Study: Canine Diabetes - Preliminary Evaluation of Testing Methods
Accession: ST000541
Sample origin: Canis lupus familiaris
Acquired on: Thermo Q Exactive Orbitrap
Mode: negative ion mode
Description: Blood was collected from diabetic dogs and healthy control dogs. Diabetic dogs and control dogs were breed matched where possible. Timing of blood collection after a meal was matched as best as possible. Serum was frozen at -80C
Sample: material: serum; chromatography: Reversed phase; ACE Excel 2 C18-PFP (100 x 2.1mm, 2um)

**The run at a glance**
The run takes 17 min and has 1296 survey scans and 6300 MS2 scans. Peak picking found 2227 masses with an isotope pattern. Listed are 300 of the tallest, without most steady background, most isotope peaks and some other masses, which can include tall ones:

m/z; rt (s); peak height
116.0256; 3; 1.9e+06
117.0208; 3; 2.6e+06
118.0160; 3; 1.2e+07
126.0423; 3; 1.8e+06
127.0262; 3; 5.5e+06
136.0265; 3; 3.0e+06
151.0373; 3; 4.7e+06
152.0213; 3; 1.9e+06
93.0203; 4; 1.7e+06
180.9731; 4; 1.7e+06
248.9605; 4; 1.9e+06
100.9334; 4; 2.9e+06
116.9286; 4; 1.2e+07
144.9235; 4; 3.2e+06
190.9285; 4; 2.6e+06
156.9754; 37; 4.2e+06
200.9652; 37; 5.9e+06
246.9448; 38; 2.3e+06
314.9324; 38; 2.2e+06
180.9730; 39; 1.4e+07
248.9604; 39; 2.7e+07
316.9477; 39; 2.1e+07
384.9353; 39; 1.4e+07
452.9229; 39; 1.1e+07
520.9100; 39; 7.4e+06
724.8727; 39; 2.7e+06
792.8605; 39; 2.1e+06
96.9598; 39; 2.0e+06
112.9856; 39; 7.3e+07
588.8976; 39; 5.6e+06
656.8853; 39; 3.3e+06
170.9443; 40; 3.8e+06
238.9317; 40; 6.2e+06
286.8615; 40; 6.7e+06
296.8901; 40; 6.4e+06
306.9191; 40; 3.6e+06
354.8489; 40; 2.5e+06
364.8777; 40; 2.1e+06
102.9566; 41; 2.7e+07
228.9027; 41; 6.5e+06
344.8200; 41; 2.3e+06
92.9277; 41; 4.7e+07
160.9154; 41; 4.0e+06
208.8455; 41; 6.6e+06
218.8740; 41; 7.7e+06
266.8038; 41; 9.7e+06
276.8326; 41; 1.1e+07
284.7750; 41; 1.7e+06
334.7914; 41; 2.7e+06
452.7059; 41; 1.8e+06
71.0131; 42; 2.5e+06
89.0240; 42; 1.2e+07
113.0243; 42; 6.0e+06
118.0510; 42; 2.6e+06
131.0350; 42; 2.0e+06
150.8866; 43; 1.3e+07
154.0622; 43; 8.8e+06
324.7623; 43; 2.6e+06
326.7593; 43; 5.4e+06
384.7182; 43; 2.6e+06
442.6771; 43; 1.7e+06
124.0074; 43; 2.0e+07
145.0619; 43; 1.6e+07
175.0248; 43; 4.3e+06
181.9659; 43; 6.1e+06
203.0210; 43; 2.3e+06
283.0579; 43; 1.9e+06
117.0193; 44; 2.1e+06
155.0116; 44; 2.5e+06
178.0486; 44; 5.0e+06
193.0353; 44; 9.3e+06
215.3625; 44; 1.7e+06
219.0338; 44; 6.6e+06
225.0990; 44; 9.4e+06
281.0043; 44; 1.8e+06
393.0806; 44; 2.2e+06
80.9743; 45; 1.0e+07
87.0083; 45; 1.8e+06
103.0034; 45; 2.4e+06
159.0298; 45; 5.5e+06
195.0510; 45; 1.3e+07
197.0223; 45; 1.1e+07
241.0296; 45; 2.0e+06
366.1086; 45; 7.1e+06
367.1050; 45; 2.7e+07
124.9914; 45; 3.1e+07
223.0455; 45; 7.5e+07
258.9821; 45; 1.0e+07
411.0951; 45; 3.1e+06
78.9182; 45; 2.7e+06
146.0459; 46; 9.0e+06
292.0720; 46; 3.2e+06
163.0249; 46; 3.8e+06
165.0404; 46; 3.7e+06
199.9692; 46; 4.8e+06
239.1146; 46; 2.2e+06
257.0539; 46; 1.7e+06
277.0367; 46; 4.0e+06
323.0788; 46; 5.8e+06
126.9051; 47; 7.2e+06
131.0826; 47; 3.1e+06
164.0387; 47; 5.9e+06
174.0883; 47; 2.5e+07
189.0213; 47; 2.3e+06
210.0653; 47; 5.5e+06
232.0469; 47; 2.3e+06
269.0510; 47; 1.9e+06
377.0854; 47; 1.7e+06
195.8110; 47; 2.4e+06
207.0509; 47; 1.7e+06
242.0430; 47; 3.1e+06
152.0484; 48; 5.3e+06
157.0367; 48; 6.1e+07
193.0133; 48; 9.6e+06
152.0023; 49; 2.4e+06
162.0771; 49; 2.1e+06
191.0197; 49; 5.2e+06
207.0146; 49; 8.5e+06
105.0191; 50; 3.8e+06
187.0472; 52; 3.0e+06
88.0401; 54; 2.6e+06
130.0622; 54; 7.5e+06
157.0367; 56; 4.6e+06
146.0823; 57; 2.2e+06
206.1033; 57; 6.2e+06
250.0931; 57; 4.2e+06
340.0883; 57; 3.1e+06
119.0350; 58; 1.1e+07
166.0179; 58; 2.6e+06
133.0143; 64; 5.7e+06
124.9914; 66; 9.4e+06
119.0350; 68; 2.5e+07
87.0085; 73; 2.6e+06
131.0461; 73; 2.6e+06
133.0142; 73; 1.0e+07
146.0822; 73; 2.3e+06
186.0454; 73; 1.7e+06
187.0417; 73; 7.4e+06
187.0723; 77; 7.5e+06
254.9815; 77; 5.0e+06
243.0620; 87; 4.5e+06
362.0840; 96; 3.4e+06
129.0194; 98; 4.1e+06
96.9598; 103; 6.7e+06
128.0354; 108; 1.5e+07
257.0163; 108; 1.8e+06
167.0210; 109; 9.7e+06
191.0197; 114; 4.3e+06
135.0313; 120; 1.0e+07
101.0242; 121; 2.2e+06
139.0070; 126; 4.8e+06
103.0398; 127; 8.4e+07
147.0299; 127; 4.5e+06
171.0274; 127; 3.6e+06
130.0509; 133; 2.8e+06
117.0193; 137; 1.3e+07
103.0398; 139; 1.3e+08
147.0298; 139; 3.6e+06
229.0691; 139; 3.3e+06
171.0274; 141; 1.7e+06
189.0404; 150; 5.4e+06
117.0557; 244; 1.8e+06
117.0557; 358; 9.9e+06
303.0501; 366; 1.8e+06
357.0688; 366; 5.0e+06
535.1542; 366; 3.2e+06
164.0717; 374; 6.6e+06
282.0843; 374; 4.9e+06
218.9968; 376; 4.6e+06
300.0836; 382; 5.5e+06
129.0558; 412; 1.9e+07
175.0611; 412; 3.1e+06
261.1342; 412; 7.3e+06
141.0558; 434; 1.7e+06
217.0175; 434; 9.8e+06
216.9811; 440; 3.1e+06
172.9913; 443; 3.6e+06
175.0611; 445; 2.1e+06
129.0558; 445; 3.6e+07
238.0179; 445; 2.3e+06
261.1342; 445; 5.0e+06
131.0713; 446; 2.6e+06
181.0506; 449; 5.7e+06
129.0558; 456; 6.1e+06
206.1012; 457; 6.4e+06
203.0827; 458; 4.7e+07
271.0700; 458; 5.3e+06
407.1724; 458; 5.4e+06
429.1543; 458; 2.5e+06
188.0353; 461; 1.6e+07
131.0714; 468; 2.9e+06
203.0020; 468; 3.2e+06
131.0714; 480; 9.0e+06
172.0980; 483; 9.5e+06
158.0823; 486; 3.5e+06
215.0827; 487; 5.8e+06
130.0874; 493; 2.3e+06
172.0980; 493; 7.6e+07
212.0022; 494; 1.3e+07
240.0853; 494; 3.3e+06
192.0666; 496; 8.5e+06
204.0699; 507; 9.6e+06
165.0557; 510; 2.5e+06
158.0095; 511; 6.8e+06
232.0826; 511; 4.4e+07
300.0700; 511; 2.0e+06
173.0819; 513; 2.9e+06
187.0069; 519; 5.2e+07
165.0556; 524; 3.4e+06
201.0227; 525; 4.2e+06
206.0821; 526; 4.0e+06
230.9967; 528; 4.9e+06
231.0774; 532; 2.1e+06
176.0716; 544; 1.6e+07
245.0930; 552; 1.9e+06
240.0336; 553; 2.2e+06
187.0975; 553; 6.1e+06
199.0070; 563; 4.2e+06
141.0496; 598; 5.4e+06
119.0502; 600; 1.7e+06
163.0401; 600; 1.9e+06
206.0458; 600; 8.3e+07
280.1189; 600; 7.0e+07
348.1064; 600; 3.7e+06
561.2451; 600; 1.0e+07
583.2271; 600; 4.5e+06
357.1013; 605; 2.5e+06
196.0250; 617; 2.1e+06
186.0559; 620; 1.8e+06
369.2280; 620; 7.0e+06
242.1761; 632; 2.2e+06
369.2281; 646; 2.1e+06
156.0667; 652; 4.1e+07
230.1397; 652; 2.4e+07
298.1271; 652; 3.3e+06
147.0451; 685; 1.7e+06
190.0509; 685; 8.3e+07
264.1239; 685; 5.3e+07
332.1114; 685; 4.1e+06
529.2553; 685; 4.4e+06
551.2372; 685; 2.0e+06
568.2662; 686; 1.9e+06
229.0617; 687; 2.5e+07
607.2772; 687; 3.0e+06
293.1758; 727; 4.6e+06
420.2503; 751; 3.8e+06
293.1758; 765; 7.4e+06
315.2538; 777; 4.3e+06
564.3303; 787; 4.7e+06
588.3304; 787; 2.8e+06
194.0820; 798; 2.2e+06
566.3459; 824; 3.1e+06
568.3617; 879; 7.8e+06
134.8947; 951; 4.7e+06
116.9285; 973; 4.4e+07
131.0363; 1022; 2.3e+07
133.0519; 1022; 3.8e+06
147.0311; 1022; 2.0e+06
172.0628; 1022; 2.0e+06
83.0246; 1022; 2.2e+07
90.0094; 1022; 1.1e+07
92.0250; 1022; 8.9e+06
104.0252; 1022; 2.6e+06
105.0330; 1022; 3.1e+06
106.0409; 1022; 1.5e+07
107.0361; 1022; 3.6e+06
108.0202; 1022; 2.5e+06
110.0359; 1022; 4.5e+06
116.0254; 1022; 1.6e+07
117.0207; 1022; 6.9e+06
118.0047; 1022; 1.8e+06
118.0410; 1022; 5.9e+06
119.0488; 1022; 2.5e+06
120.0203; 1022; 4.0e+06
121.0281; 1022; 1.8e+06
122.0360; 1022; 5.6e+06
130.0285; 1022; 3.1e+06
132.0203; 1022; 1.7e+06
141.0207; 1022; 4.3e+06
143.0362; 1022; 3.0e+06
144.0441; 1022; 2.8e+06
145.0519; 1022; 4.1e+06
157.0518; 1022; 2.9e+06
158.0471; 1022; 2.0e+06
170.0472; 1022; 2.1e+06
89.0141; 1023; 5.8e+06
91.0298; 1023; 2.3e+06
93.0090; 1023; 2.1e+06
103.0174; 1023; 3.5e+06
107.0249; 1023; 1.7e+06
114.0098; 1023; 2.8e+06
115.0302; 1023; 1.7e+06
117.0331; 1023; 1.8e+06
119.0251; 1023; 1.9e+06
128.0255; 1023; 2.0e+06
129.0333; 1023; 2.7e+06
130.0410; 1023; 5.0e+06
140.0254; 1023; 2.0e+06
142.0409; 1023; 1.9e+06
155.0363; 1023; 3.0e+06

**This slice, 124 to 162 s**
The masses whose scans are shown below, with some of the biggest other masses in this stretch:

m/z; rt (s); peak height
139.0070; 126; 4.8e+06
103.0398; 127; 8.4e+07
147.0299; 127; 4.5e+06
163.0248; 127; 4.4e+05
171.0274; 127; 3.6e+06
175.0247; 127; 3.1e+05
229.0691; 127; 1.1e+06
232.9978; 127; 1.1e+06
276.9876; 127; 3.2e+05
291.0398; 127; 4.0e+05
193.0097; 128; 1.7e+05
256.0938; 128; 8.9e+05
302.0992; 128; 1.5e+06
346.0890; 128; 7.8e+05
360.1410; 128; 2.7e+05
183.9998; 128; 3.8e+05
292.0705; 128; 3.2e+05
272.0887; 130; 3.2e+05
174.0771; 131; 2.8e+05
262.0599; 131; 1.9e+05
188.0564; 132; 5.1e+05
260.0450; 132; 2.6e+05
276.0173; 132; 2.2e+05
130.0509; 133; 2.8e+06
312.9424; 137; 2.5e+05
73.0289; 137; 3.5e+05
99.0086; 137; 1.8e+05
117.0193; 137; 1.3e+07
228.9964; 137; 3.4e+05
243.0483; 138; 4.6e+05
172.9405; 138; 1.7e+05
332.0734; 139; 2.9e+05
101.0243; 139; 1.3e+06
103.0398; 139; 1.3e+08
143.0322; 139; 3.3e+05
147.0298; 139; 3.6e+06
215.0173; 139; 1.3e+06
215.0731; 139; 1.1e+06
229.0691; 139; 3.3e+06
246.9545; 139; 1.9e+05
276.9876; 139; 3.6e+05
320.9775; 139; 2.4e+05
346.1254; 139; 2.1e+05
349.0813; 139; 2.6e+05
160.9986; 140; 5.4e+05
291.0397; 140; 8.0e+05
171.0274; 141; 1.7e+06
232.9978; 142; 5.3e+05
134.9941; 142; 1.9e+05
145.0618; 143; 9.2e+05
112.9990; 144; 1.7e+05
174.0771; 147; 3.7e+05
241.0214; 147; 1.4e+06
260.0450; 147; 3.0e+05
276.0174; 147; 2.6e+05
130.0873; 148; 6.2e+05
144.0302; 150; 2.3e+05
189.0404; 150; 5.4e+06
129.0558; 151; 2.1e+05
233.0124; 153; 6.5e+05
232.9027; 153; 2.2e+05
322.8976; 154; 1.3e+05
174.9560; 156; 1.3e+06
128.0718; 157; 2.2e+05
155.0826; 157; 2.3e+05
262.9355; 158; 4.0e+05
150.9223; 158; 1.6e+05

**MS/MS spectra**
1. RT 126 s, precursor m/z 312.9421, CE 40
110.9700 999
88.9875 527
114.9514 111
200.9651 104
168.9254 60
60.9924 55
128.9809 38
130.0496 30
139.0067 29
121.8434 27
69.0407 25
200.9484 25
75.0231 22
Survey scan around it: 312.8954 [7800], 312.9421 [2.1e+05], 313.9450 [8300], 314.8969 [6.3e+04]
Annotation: Likely inorganic or metal-containing ion. Confidence 0.80.

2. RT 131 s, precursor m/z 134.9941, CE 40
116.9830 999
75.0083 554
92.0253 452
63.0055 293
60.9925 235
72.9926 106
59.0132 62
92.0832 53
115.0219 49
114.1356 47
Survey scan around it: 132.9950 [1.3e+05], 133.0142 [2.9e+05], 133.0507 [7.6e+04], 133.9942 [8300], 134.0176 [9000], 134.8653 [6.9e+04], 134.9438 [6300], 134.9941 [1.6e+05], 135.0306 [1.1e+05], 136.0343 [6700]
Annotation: Best ion formula, uncertain: C3H3O6-. Confidence 0.51. The spectrum may be mixed.
Peaks: 116.9830 C3HO5- (H2O lost); 72.9926 C2HO3- (CH2O3 lost); 60.9925 CHO3- (C2H2O3 lost)

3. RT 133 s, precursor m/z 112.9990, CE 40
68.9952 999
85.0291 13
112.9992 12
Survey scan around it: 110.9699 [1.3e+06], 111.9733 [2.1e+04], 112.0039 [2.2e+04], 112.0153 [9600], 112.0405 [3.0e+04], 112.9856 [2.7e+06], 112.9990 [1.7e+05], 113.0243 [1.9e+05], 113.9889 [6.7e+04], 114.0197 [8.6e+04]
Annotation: The ion is C3HN2O3-. Some main peaks are unassigned, so the spectrum may be mixed. The spectrum may be mixed.

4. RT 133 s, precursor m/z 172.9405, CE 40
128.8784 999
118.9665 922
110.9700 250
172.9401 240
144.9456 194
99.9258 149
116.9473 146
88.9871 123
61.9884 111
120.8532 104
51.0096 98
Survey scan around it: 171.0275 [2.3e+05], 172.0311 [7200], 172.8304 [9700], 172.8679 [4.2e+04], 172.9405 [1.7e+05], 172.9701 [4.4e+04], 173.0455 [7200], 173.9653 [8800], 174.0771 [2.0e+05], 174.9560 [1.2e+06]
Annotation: Likely inorganic or metal-containing ion. Confidence 0.80.

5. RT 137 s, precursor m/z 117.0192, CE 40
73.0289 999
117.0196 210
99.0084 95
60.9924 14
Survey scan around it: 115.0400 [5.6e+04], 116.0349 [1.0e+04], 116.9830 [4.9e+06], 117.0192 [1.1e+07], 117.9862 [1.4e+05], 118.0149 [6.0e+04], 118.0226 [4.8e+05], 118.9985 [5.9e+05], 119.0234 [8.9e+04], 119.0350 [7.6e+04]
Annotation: The ion is C4H5O4-. Confidence 1.00.
Peaks: 117.0196 C4H5O4- precursor; 99.0084 C4H3O3- (H2O lost); 73.0289 C3H5O2- (CO2 lost)

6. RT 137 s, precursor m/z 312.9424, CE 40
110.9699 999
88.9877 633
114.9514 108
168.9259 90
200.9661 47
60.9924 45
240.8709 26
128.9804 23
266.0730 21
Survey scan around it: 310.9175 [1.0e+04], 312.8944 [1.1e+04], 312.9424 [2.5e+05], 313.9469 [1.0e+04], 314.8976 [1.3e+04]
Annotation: Likely inorganic or metal-containing ion. Confidence 0.80.

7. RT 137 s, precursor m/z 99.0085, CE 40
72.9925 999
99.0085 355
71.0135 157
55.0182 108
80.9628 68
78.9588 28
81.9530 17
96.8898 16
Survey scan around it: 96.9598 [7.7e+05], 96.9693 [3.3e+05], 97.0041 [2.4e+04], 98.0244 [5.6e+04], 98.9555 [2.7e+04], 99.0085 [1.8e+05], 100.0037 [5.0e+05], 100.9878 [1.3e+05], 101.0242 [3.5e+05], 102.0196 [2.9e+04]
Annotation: Likely formula C4H4O3 ([M-H]-, ion C4H3O3-). Confidence 0.82.
Ranked candidates for C4H4O3 [M-H]-: 0.44 2-hydroxybut-3-ynoic acid, C#CC(O)C(=O)O; 0.05 2H-oxete-2-carboxylic acid, O=C(O)C1C=CO1; 0.51 other
Peaks: 99.0085 C4H3O3- precursor; 72.9925 C2HO3- (C2H2 lost); 71.0135 C3H3O2- (CO lost); 55.0182 C3H3O- (CO2 lost)

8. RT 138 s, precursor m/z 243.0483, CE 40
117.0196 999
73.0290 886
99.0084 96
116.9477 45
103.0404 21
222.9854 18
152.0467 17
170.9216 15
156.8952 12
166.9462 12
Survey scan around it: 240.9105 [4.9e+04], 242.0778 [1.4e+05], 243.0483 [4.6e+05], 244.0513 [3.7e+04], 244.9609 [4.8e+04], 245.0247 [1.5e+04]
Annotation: Unassigned.

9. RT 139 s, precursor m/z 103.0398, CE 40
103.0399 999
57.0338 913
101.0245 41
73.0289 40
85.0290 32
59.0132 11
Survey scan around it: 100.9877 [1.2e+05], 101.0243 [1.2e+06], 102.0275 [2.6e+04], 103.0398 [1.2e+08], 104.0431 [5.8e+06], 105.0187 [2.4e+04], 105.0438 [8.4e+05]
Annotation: The ion is C4H7O3-. Confidence 1.00.
Peaks: 103.0399 C4H7O3- precursor; 73.0289 C3H5O2- (CH2O lost); 57.0338 C3H5O- (CH2O2 lost)

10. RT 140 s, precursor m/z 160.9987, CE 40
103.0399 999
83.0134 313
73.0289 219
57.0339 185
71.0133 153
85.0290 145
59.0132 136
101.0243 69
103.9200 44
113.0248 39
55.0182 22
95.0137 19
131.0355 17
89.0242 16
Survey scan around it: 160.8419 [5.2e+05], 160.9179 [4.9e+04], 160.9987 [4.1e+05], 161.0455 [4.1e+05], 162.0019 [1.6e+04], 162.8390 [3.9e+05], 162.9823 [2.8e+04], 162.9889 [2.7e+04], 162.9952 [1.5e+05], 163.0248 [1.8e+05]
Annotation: Unassigned. The spectrum may be mixed.

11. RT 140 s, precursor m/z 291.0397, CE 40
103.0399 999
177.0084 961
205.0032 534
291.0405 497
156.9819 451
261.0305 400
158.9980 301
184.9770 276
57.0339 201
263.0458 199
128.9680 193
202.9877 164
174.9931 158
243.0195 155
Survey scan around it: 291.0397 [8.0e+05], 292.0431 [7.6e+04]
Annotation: Precursor loses CO to 263.0458, C5H8O4 to 158.9980. Ranked ion formulas (unconfirmed): C7H17O8P2-, score 0.34.

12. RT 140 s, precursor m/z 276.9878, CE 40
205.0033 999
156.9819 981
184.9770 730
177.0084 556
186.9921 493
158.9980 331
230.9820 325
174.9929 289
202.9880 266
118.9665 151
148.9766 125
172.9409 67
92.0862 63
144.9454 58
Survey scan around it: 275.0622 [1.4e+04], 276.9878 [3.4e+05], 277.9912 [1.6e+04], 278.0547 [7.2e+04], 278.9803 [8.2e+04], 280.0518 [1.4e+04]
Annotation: Likely metal adduct ion. Confidence 0.73.

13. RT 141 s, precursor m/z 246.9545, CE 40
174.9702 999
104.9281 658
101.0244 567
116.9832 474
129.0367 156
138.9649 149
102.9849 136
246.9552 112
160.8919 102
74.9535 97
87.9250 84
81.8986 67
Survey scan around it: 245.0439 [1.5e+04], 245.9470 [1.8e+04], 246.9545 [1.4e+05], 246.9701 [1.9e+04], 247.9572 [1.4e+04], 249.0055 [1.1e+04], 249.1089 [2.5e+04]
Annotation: Likely inorganic or metal-containing ion. Confidence 0.80.

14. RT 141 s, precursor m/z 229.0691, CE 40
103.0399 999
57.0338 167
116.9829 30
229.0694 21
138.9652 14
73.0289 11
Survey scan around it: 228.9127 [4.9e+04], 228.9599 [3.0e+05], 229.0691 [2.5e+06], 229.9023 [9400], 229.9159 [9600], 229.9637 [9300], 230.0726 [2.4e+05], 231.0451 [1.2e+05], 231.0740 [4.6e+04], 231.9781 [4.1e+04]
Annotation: Appears at about the same time as scan 9, and together they fit one molecule, C4H8O3, as [M-H]- there and [2M+Na-2H]- here. From this scan alone: No confident match or formula.

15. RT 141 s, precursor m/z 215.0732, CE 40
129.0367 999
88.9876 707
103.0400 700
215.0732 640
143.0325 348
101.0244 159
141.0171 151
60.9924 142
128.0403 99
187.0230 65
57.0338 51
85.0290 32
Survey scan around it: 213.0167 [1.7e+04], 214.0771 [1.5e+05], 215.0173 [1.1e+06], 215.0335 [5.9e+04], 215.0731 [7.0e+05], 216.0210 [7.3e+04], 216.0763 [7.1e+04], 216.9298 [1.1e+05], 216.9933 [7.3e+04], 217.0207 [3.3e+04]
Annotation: No annotation. The spectrum may be mixed.

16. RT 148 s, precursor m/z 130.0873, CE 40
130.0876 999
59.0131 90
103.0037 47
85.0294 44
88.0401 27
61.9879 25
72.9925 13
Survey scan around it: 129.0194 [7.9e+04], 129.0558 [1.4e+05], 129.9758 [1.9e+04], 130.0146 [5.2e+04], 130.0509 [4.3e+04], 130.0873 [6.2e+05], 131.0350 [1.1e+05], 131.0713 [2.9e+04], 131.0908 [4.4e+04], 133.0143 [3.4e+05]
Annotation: The ion is C6H12NO2-. Confidence 0.99.
Peaks: 130.0876 C6H12NO2- precursor; 88.0401 C3H6NO2- (C3H6 lost); 85.0294 C4H5O2- (C2H7N lost); 59.0131 C2H3O2- (C4H9N lost)

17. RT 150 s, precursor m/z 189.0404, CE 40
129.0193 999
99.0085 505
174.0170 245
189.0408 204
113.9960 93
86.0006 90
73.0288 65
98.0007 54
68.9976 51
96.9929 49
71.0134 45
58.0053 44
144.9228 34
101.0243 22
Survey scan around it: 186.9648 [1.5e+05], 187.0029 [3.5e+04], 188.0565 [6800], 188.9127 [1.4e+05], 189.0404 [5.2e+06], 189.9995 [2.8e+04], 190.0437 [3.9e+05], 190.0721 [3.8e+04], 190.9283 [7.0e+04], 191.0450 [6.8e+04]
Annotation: The ion is C7H9O6-. Confidence 1.00.
Peaks: 189.0408 C7H9O6- precursor; 174.0170 C6H6O6-•; 129.0193 C5H5O4- (C2H4O2 lost); 99.0085 C4H3O3- (C3H6O3 lost); 96.9929 C4HO3- (C3H8O3 lost); 73.0288 C3H5O2-; 71.0134 C3H3O2-; 68.9976 C3HO2-

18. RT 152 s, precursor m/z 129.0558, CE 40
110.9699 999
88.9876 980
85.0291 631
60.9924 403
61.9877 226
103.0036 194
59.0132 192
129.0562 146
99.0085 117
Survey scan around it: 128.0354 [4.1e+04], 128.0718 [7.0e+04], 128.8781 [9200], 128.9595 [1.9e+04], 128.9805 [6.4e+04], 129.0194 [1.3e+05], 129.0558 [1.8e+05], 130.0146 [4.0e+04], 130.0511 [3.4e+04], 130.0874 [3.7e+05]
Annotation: Best ion formula, uncertain: C6H9O3-. Some main peaks are unassigned, so the spectrum may be mixed. The spectrum may be mixed.

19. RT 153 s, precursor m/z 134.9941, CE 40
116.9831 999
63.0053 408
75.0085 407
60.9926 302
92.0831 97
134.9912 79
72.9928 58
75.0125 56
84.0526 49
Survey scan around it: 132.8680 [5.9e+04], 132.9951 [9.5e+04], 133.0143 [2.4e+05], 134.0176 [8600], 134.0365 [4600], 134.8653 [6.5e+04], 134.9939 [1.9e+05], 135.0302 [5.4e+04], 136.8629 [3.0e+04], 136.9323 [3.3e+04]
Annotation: Best ion formula, uncertain: C3H3O6-. Confidence 0.51.
Peaks: 116.9831 C3HO5- (H2O lost); 72.9928 C2HO3- (CH2O3 lost); 60.9926 CHO3- (C2H2O3 lost)

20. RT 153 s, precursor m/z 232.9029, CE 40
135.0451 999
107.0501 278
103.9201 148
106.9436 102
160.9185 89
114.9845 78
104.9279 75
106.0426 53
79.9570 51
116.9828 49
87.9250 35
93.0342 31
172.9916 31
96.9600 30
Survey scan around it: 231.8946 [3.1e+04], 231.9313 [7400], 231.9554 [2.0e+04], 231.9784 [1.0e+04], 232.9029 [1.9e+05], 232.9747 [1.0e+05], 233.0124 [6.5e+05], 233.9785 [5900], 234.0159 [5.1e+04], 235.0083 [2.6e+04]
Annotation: Likely inorganic or metal-containing ion. This scan alone may not settle the call. Confidence 0.78. The spectrum may be mixed.

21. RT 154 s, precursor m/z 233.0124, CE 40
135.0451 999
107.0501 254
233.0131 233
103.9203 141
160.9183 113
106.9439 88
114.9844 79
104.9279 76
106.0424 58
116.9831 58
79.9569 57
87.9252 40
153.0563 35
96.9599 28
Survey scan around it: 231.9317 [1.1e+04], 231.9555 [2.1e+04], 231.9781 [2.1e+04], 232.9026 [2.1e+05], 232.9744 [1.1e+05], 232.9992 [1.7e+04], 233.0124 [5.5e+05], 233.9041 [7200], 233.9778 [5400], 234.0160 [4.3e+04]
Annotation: Likely formula C8H10O6S ([M-H]-, ion C8H9O6S-). Confidence 1.00. Class: Organic sulfuric acids and derivatives.
Ranked candidates for C8H10O6S [M-H]-: 0.19 O=S(=O)(O)Oc1ccc(C(O)CO)cc1 (in silico); 0.81 other
Peaks: 233.0131 C8H9O6S- precursor; 135.0451 C8H7O2- (H2O4S lost); 116.9831 C3HO5-; 107.0501 C7H7O-

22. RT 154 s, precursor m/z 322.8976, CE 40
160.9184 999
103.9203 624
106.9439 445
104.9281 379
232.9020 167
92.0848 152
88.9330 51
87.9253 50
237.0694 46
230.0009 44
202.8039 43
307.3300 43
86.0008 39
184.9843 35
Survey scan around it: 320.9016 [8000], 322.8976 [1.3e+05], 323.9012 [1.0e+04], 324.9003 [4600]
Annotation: Likely inorganic or metal-containing ion. Confidence 0.80.

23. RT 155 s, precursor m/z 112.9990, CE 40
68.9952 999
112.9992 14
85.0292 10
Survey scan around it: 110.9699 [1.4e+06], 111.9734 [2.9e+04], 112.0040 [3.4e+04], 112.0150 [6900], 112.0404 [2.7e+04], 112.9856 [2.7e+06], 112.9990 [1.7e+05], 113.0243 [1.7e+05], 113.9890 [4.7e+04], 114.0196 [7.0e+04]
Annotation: The ion is C3HN2O3-. Some main peaks are unassigned, so the spectrum may be mixed. The spectrum may be mixed.

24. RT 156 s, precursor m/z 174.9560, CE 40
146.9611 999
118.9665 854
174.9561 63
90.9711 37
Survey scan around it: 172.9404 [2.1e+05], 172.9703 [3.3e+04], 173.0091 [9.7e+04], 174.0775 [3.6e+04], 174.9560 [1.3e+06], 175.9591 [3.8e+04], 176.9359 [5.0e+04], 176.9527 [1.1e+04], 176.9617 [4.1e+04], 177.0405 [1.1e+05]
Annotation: Probably not a sample metabolite as such: calcium adduct ion, CaC3H3O6-. Confidence 0.89.

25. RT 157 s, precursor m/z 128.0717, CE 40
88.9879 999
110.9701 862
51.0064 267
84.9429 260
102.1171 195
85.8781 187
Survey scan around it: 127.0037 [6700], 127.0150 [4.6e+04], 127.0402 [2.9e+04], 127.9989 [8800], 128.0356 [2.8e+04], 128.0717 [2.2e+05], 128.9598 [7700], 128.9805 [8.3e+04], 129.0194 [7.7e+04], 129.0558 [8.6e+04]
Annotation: The ion is C6H10NO2-. Some main peaks are unassigned, so the spectrum may be mixed.

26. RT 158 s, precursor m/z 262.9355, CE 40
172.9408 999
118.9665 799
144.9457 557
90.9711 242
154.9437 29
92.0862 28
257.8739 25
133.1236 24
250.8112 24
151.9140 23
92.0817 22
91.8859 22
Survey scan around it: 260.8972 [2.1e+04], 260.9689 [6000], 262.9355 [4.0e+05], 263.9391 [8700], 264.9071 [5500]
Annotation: Likely inorganic or metal-containing ion. Confidence 0.80.

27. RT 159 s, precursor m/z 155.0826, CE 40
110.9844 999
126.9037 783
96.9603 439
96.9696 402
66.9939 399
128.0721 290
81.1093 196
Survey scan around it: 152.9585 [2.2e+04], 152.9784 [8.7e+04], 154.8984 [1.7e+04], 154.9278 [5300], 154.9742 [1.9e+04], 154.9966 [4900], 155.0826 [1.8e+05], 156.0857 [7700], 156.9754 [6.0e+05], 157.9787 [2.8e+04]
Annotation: Best ion formula, uncertain: C7H11N2O2-. Some main peaks are unassigned, so the spectrum may be mixed.

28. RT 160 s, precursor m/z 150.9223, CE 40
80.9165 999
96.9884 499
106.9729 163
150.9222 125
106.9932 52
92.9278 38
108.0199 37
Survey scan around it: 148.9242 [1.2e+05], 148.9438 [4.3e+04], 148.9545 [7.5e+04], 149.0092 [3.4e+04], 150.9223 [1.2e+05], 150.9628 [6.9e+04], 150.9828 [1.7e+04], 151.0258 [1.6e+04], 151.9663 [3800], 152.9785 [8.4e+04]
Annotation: Likely inorganic or metal-containing ion. Confidence 0.80.

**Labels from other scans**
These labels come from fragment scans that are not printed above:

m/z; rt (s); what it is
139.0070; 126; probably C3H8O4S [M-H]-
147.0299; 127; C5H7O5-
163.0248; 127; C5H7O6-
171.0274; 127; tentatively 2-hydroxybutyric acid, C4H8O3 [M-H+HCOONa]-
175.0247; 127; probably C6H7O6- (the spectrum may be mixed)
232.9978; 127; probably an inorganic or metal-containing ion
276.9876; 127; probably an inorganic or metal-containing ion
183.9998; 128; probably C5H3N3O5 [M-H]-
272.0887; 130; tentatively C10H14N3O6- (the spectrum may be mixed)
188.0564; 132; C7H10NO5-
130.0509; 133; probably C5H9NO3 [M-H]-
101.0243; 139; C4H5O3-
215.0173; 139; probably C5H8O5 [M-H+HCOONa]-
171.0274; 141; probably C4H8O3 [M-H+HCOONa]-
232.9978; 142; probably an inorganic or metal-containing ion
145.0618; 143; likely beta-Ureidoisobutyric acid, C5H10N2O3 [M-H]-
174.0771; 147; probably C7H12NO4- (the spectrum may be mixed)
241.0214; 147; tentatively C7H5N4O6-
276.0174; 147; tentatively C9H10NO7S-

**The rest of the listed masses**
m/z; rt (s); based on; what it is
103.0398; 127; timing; probably [M-H]- of the molecule that gives 171.0274 (tentatively 2-hydroxybutyric acid)
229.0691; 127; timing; probably [2M+Na-2H]- of the molecule that gives 171.0274 (tentatively 2-hydroxybutyric acid)
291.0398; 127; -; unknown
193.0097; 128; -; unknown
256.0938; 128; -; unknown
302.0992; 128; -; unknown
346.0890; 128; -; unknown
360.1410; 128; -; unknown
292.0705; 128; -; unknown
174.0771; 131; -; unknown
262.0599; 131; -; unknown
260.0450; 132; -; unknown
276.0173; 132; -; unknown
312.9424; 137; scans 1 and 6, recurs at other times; probably an inorganic or metal-containing ion (perhaps background, or a peak's tail)
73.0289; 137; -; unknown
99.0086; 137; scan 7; probably C4H4O3 [M-H]-
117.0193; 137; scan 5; C4H5O4-
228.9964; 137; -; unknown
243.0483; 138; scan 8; unknown
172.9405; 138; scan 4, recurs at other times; probably an inorganic or metal-containing ion (perhaps background, or a peak's tail)
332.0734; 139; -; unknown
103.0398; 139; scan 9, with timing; probably [M-H]- of the molecule that gives 171.0274 (C4H8O3)
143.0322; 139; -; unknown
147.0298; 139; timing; probably [M-H]- of the molecule that gives 215.0173 (C5H8O5)
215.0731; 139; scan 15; unknown
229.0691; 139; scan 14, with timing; probably [2M+Na-2H]- of the molecule that gives 171.0274 (C4H8O3)
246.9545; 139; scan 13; probably an inorganic or metal-containing ion
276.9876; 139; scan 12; probably a metal adduct ion
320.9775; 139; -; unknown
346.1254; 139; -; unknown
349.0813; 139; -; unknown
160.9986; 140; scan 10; unknown
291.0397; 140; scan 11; unknown
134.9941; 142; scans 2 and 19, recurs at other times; tentatively C3H3O6- (the spectrum may be mixed) (perhaps background, or a peak's tail)
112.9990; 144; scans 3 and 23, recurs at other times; probably C3HN2O3- (the spectrum may be mixed) (perhaps background, or a peak's tail)
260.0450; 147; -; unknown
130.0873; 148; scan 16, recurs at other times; C6H12NO2- (perhaps background, or a peak's tail)
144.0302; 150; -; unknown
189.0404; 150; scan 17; C7H9O6-
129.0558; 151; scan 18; tentatively C6H9O3- (the spectrum may be mixed)
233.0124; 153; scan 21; probably C8H10O6S [M-H]-
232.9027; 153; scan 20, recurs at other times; probably an inorganic or metal-containing ion (perhaps background, or a peak's tail)
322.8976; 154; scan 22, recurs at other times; probably an inorganic or metal-containing ion (perhaps background, or a peak's tail)
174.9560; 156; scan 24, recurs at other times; probably a calcium adduct ion (perhaps background, or a peak's tail)
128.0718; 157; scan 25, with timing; C6H10NO2-, probably an in-source fragment of the molecule that gives 155.0826 (tentatively C7H11N2O2-)
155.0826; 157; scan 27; tentatively C7H11N2O2- (the spectrum may be mixed)
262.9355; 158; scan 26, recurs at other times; probably an inorganic or metal-containing ion (perhaps background, or a peak's tail)
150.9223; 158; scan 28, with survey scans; probably an isotope peak of 148.9243

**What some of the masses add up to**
- At 127 s, 3 masses probably come from one molecule, tentatively 2-hydroxybutyric acid (C4H8O3): 171.0274 [M-H+HCOONa]-, 103.0398 [M-H]- and 229.0691 [2M+Na-2H]-.
- At 139 s, 2 masses probably come from one molecule, C5H8O5: 215.0173 [M-H+HCOONa]- and 147.0298 [M-H]-.
- At 141 s, 3 masses probably come from one molecule, C4H8O3: 171.0274 [M-H+HCOONa]-, 103.0398 [M-H]- and 229.0691 [2M+Na-2H]-.